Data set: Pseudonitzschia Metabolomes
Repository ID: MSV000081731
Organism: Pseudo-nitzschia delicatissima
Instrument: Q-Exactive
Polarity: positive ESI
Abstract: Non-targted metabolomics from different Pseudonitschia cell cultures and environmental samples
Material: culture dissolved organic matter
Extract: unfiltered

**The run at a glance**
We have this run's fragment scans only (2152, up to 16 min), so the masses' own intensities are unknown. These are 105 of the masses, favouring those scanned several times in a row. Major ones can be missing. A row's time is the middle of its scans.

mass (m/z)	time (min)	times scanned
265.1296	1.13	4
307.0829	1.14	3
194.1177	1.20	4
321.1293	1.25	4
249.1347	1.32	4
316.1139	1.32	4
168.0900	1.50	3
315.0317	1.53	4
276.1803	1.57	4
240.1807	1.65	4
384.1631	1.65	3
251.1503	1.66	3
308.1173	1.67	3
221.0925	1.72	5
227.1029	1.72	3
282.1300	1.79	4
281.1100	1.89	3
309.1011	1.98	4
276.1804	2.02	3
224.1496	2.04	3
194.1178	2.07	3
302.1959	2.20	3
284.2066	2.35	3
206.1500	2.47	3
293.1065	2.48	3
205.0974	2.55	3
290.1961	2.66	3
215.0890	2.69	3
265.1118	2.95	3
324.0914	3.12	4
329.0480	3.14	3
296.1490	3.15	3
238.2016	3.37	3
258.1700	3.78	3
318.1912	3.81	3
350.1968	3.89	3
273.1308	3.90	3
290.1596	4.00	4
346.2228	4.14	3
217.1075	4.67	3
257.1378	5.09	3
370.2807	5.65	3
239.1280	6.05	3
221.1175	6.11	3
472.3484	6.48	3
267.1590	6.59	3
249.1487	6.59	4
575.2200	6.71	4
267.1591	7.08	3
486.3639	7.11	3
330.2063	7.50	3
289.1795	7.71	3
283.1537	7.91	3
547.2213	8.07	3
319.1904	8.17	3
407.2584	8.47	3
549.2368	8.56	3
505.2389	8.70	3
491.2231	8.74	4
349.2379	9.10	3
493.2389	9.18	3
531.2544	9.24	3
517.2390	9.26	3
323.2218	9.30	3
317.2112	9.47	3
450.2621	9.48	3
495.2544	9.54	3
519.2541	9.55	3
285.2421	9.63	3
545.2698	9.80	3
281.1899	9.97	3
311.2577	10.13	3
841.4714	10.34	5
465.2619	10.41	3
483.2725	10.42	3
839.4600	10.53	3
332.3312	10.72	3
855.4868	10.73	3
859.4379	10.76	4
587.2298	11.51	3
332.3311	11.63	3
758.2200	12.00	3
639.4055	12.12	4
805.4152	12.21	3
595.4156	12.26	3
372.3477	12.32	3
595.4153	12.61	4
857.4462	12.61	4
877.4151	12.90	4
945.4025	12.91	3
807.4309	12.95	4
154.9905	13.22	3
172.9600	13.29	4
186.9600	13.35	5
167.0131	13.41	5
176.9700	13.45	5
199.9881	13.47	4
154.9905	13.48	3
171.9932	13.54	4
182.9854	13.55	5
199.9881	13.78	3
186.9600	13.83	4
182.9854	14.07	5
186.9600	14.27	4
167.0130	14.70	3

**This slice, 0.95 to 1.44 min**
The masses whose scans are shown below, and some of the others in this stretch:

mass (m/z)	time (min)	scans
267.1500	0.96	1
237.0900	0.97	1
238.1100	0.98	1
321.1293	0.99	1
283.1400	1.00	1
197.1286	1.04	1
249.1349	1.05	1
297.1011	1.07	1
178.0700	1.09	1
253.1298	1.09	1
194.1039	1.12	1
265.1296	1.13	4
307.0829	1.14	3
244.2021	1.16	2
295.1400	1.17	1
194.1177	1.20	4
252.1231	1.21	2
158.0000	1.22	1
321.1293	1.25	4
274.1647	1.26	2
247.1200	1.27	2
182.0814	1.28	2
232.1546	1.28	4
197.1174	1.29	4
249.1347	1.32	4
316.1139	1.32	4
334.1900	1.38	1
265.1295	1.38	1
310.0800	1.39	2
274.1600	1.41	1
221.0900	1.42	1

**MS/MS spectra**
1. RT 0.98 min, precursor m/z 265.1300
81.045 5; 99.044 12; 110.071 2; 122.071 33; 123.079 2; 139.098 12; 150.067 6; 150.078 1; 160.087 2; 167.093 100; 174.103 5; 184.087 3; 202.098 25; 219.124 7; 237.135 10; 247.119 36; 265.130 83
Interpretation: C12H17N4O3+; most likely C12H16N4O3 as [M+H]+. No structure assigned. (p = 0.75).
Annotated peaks:
265.130 precursor
247.119 C12H15N4O2+
237.135 C11H17N4O2+
219.124 C11H15N4O+
202.098 C11H12N3O+
174.103 C10H12N3+
167.093 C7H11N4O+
150.067 C7H8N3O+
139.098 C6H11N4+
122.071 C6H8N3+
99.044 C5H7O2+
81.045 C4H5N2+

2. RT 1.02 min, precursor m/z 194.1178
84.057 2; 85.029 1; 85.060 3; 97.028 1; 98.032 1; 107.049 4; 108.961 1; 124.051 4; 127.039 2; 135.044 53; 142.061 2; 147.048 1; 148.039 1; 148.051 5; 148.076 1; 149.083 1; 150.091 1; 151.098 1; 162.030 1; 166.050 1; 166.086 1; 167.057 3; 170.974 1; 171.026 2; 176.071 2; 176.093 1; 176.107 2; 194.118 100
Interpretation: The ion is C11H16NO2+. This scan alone may not settle the call. (p = 0.98).
Annotated peaks:
194.118 precursor
135.044 C8H7O2+
107.049 C7H7O+

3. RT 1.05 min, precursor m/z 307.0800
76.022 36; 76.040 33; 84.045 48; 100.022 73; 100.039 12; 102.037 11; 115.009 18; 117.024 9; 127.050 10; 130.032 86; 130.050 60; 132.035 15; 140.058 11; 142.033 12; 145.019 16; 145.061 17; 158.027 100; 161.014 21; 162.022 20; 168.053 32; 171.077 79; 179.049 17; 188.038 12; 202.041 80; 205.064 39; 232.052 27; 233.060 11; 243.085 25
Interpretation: Low-mass fragments fit 171.077 C7H11N2O3+, 145.061 C5H9N2O3+, 130.050 C5H8NO3+, 127.050 C5H7N2O2+, 100.039 C4H6NO2+, 84.045 C4H6NO+, 76.040 C2H6NO2+. No confident formula. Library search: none.

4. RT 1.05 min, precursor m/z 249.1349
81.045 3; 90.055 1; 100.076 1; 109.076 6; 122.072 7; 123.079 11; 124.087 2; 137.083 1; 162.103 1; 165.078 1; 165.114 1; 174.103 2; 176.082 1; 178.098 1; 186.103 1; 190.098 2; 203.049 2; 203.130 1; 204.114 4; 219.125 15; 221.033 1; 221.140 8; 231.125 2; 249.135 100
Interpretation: Ion formula probably C12H17N4O2+. (p = 0.78).
Annotated peaks:
249.135 precursor
231.125 C12H15N4O+
219.125 C11H15N4O+
204.114 C11H14N3O+
203.130 C11H15N4+
190.098 C10H12N3O+
178.098 C9H12N3O+
176.082 C9H10N3O+
174.103 C10H12N3+
165.114 C8H13N4+
165.078 C7H9N4O+
162.103 C9H12N3+
137.083 C6H9N4+
124.087 C6H10N3+
123.079 C6H9N3+•
122.072 C6H8N3+
109.076 C6H9N2+
90.055 C3H8NO2+
81.045 C4H5N2+

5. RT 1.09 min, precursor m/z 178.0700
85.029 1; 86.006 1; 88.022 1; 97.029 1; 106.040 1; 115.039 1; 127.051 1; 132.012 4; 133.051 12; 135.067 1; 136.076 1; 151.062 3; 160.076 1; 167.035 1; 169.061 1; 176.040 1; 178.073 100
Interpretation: C7H8N5O+; most likely C7H7N5O as [M+H]+. No structure assigned. (p = 0.84).
Annotated peaks:
178.073 precursor
151.062 C6H7N4O+
135.067 C6H7N4+
133.051 C6H5N4+
106.040 C5H4N3+
Ranked candidates for C7H7N5O [M+H]+:
2-Amino-4-hydroxypteridine, Cc1cnc2[nH]c(=N)nc(O)c2n1: 0.06
2-amino-7-methylpteridin-4-ol, Cc1cnc2c(O)nc(N)nc2n1: 0.04
none of these: 0.90

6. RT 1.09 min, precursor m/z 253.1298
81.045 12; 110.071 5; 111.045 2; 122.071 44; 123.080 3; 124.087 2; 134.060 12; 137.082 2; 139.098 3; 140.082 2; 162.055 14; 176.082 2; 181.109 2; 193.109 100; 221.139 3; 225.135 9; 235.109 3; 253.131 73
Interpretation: The ion is C11H17N4O3+. (p = 0.99). Class: Diazines.
Annotated peaks:
253.131 precursor
225.135 C10H17N4O2+
193.109 C9H13N4O+
162.055 C9H8NO2+
134.060 C8H8NO+
122.071 C6H8N3+
110.071 C5H8N3+
81.045 C4H5N2+
Ranked candidates for C11H16N4O3 [M+H]+:
CC(=O)OCCC(=O)NCc1cnc(C)nc1N (in silico): 0.13
none of these: 0.87

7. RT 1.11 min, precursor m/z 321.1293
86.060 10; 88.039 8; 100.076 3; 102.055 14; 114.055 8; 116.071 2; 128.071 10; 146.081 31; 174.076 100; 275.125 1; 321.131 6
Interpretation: C12H21N2O8+; most likely C12H20N2O8 as [M+H]+. No structure assigned. (p = 0.99). Class: Carboxylic acids and derivatives.
Annotated peaks:
321.131 precursor
174.076 C7H12NO4+
146.081 C6H12NO3+
128.071 C6H10NO2+
114.055 C5H8NO2+
102.055 C4H8NO2+
88.039 C3H6NO2+
86.060 C4H8NO+
Ranked candidates for C12H20N2O8 [M+H]+:
COC(=O)CN(CCN(CC(=O)O)CC(=O)OC)CC(=O)O: 0.15
CC(C(=O)O)N(CCN(CC(=O)O)C(C)C(=O)O)CC(=O)O: 0.07
O=C(O)CCN(CCN(CCC(=O)O)CC(=O)O)CC(=O)O: 0.04
none of these: 0.74

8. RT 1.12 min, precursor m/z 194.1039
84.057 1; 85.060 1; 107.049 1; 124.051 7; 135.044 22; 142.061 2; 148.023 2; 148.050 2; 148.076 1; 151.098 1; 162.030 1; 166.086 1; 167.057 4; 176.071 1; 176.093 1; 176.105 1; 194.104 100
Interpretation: C8H12N5O+; most likely C8H11N5O as [M+H]+. No structure assigned.

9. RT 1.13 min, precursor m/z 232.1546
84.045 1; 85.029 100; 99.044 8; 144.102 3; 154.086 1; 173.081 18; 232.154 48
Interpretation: CAR 4:0, C11H21NO4, [M+H]+; acylcarnitine by its class-specific fragments.
Annotated peaks:
232.154 precursor
173.081 C8H13O4+
99.044 C5H7O2+
85.029 C4H5O2+

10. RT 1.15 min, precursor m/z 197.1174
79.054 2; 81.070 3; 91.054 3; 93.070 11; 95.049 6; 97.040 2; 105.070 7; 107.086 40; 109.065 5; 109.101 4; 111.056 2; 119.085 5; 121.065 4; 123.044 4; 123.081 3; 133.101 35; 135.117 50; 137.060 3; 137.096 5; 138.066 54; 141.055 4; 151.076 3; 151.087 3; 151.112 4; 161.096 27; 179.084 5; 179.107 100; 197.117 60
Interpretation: Loliolide, C11H16O3, [M+H]+, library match (level 2). SMILES CC1(C)CC(O)CC2(C)OC(=O)C=C12. Compound class: Benzofurans.
Annotated peaks:
197.117 precursor
179.107 C11H15O2+
161.096 C11H13O+
151.112 C10H15O+
151.076 C9H11O2+
137.096 C9H13O+
137.060 C8H9O2+
135.117 C10H15+
133.101 C10H13+
123.081 C8H11O+
123.044 C7H7O2+
121.065 C8H9O+
119.085 C9H11+
109.101 C8H13+
109.065 C7H9O+
107.086 C8H11+
105.070 C8H9+
95.049 C6H7O+
93.070 C7H9+
91.054 C7H7+
81.070 C6H9+
79.054 C6H7+

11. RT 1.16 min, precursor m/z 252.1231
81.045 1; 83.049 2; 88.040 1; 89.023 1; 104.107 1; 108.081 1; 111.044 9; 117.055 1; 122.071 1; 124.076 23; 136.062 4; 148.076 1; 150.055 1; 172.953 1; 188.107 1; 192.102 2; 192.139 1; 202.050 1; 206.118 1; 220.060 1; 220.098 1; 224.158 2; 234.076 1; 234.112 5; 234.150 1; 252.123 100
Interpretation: C13H18NO4+; most likely C13H17NO4 as [M+H]+. No structure assigned. (p = 0.76).
Annotated peaks:
252.123 precursor
234.112 C13H16NO3+
206.118 C12H16NO2+
192.102 C11H14NO2+
124.076 C7H10NO+
111.044 C6H7O2+
89.023 C3H5O3+
83.049 C5H7O+

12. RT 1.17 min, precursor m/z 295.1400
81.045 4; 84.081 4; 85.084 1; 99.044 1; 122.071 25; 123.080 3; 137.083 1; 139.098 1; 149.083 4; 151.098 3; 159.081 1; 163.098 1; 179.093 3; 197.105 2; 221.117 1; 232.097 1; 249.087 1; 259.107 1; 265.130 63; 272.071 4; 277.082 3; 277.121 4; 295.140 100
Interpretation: Ion formula probably C13H19N4O4+. (p = 0.53).
Annotated peaks:
295.140 precursor
265.130 C12H17N4O3+
151.098 C7H11N4+
149.083 C7H9N4+
122.071 C6H8N3+
84.081 C5H10N+
81.045 C4H5N2+

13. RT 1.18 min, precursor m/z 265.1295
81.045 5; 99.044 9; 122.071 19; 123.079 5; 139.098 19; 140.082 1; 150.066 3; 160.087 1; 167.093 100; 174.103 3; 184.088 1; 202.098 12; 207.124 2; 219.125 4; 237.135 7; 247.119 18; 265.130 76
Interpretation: The ion is C12H17N4O3+. (p = 1.00).
Annotated peaks:
265.130 precursor
247.119 C12H15N4O2+
237.135 C11H17N4O2+
202.098 C11H12N3O+
167.093 C7H11N4O+
139.098 C6H11N4+
122.071 C6H8N3+
99.044 C5H7O2+
81.045 C4H5N2+

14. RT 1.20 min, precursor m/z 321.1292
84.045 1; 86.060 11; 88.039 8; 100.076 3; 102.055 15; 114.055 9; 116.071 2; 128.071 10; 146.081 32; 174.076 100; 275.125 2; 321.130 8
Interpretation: C12H21N2O8+; most likely C12H20N2O8 as [M+H]+. No structure assigned. (p = 0.99). Class: Carboxylic acids and derivatives.
Annotated peaks:
321.130 precursor
174.076 C7H12NO4+
146.081 C6H12NO3+
128.071 C6H10NO2+
114.055 C5H8NO2+
102.055 C4H8NO2+
88.039 C3H6NO2+
86.060 C4H8NO+
Ranked candidates for C12H20N2O8 [M+H]+:
COC(=O)CN(CCN(CC(=O)O)CC(=O)OC)CC(=O)O: 0.15
CC(C(=O)O)N(CCN(CC(=O)O)C(C)C(=O)O)CC(=O)O: 0.07
O=C(O)CCN(CCN(CCC(=O)O)CC(=O)O)CC(=O)O: 0.04
none of these: 0.74

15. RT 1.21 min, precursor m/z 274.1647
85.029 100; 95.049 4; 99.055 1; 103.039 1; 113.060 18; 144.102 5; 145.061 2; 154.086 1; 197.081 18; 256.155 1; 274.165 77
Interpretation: Level 3: CAR 6:1;O | C13H23NO5 | [M+H]+. Only the carbons, unsaturation and extra oxygens of the chain are known.
Annotated peaks:
274.165 precursor
197.081 C10H13O4+
144.102 C7H14NO2+
113.060 C6H9O2+
95.049 C6H7O+
85.029 C4H5O2+

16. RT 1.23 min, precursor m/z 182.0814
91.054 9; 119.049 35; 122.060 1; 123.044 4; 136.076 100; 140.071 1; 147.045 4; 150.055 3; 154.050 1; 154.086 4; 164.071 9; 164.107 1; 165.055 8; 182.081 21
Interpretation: Tyrosine, C9H11NO3, [M+H]+, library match (level 2). SMILES NC(Cc1ccc(O)cc1)C(=O)O The isomer o-Tyrosine (NC(Cc1ccccc1O)C(=O)O) fits about as well.
Annotated peaks:
182.081 precursor
165.055 C9H9O3+
147.045 C9H7O2+
136.076 C8H10NO+
123.044 C7H7O2+
119.049 C8H7O+
91.054 C7H7+

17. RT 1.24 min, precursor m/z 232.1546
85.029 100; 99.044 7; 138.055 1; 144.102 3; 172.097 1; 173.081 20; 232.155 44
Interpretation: [M+H]+ of CAR 4:0, C11H21NO4 (rule-based lipid annotation). Branching and the place of the chain on the backbone are not determined.
Annotated peaks:
232.155 precursor
173.081 C8H13O4+
99.044 C5H7O2+
85.029 C4H5O2+

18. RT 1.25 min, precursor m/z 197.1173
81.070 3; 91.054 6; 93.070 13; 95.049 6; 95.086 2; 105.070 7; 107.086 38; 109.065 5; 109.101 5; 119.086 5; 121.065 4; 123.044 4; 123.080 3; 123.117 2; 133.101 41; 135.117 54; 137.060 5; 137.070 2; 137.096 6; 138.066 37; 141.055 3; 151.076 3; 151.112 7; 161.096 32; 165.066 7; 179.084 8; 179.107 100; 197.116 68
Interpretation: Neutral formula C11H16O3 ([M+H]+); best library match Loliolide, SMILES CC1(C)CC(O)CC2(C)OC(=O)C=C12. A positional isomer or stereoisomer could give the same spectrum.
Annotated peaks:
197.116 precursor
179.107 C11H15O2+
161.096 C11H13O+
151.112 C10H15O+
151.076 C9H11O2+
137.096 C9H13O+
137.060 C8H9O2+
135.117 C10H15+
133.101 C10H13+
123.117 C9H15+
123.080 C8H11O+
123.044 C7H7O2+
121.065 C8H9O+
119.086 C9H11+
109.101 C8H13+
109.065 C7H9O+
107.086 C8H11+
105.070 C8H9+
95.086 C7H11+
95.049 C6H7O+
93.070 C7H9+
91.054 C7H7+
81.070 C6H9+

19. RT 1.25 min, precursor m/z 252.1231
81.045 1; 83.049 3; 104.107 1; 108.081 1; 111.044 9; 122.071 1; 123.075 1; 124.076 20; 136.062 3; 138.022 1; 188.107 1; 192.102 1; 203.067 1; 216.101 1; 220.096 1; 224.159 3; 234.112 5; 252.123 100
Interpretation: C13H18NO4+; most likely C13H17NO4 as [M+H]+. No structure assigned. (p = 0.77).
Annotated peaks:
252.123 precursor
234.112 C13H16NO3+
192.102 C11H14NO2+
188.107 C12H14NO+
124.076 C7H10NO+
111.044 C6H7O2+
108.081 C7H10N+
83.049 C5H7O+

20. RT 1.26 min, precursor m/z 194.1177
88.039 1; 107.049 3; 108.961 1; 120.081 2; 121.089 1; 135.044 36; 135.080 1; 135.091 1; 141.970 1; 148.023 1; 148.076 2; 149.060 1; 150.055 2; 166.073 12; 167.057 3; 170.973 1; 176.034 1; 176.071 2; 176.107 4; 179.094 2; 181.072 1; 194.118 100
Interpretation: The ion is C11H16NO2+. (p = 0.99).
Annotated peaks:
194.118 precursor
176.107 C11H14NO+
150.055 C8H8NO2+
148.076 C9H10NO+
135.044 C8H7O2+
120.081 C8H10N+
107.049 C7H7O+

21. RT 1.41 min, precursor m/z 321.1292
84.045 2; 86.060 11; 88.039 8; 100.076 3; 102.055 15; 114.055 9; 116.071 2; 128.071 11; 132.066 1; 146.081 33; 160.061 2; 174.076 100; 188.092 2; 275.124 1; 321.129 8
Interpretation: C12H21N2O8+; most likely C12H20N2O8 as [M+H]+. No structure assigned. (p = 0.99). Class: Carboxylic acids and derivatives.
Annotated peaks:
321.129 precursor
174.076 C7H12NO4+
146.081 C6H12NO3+
128.071 C6H10NO2+
114.055 C5H8NO2+
102.055 C4H8NO2+
88.039 C3H6NO2+
86.060 C4H8NO+
Ranked candidates for C12H20N2O8 [M+H]+:
COC(=O)CN(CCN(CC(=O)O)CC(=O)OC)CC(=O)O: 0.15
CC(C(=O)O)N(CCN(CC(=O)O)C(C)C(=O)O)CC(=O)O: 0.07
O=C(O)CCN(CCN(CCC(=O)O)CC(=O)O)CC(=O)O: 0.04
none of these: 0.74

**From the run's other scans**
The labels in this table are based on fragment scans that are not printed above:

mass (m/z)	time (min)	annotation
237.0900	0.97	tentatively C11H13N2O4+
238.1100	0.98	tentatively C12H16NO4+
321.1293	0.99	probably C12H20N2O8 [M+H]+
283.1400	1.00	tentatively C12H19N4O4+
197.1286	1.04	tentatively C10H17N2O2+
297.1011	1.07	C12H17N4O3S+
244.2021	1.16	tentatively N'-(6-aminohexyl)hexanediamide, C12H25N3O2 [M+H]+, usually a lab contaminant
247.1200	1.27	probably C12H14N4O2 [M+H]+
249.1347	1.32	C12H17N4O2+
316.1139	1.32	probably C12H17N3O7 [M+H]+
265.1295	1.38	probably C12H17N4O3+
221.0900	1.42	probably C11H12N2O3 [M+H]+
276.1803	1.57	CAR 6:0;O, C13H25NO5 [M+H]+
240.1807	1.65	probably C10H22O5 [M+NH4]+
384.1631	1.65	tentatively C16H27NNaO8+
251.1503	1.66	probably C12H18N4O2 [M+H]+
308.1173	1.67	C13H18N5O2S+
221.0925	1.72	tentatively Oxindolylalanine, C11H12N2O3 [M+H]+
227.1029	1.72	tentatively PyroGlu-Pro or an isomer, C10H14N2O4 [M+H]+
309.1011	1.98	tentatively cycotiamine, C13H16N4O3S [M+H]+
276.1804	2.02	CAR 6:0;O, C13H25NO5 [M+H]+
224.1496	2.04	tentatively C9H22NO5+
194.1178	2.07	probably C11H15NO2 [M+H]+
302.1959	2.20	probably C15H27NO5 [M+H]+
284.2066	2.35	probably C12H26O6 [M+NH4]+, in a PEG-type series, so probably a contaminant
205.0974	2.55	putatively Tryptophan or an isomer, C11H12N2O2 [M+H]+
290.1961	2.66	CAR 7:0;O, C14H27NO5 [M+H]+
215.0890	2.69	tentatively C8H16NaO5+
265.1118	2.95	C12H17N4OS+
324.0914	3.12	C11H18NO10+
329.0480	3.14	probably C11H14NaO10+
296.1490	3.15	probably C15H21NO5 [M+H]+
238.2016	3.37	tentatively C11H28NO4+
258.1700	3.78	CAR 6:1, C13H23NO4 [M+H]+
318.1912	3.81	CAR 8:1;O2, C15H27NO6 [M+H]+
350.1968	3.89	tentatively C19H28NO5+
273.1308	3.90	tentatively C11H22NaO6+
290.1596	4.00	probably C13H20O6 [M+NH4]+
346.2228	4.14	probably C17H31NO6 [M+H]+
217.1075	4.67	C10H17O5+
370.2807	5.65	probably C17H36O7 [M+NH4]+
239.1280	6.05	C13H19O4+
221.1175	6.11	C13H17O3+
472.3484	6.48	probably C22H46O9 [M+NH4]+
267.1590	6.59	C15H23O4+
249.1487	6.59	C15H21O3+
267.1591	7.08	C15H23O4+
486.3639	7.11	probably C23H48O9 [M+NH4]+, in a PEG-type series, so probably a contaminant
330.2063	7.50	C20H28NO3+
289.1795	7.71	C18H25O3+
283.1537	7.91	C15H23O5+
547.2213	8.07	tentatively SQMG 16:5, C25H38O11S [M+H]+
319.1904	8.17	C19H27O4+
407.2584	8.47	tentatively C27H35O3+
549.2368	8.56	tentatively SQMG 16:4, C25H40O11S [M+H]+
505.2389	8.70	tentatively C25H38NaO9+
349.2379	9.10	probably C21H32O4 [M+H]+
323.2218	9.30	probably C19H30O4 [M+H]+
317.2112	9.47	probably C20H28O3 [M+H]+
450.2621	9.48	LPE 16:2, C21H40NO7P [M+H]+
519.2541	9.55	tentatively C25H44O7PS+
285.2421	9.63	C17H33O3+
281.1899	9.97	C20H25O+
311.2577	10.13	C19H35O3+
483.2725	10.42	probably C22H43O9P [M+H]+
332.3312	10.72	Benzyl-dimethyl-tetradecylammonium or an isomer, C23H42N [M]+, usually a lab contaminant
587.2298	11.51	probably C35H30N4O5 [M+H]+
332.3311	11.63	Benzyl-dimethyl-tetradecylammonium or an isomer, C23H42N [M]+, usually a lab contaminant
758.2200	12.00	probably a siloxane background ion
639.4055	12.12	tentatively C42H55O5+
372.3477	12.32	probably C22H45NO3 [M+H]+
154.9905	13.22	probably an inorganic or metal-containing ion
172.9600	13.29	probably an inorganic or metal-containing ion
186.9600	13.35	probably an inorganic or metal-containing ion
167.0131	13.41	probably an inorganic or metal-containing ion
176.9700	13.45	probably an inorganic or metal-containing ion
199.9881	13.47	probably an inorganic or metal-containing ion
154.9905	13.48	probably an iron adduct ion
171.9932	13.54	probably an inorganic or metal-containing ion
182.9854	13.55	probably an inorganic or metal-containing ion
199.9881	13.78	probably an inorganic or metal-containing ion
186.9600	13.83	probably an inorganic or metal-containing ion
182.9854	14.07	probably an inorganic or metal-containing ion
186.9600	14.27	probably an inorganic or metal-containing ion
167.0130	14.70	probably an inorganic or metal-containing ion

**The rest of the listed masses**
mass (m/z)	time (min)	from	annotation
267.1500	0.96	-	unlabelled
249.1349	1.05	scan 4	tentatively C12H17N4O2+
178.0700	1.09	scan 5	probably C7H7N5O [M+H]+
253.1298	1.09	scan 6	C11H17N4O3+
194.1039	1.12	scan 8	probably C8H11N5O [M+H]+
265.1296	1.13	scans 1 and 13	probably C12H16N4O3 [M+H]+
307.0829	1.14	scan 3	unlabelled
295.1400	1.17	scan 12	tentatively C13H19N4O4+
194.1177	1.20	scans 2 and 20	probably C11H16NO2+
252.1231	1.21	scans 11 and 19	probably C13H17NO4 [M+H]+
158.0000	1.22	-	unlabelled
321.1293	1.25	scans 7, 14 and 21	probably C12H20N2O8 [M+H]+
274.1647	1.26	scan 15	CAR 6:1;O, C13H23NO5 [M+H]+
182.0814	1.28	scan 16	putatively Tyrosine or an isomer, C9H11NO3 [M+H]+
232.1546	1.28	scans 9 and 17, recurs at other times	CAR 4:0, C11H21NO4 [M+H]+ (perhaps background, or a peak's tail)
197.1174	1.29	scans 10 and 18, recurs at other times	putatively Loliolide, C11H16O3 [M+H]+ (perhaps background, or a peak's tail)
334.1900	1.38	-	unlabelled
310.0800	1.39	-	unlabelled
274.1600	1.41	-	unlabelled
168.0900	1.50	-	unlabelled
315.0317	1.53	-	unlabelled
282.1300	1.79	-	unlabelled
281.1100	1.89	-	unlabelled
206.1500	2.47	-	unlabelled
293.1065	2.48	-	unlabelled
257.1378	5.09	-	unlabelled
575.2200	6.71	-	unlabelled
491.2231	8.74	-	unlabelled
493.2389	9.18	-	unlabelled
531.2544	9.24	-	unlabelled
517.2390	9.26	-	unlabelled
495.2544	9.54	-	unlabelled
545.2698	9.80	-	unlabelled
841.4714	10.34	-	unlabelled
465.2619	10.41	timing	probably [M+H-H2O]+ of the molecule that gives 483.2725 (C22H43O9P)
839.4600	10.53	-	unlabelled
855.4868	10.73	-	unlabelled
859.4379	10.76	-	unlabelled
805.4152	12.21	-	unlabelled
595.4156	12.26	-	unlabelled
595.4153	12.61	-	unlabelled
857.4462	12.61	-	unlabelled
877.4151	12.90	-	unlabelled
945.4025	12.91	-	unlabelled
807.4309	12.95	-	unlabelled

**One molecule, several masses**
- At 10.42 min, 2 masses probably come from one molecule, C22H43O9P: 483.2725 [M+H]+ and 465.2619 [M+H-H2O]+.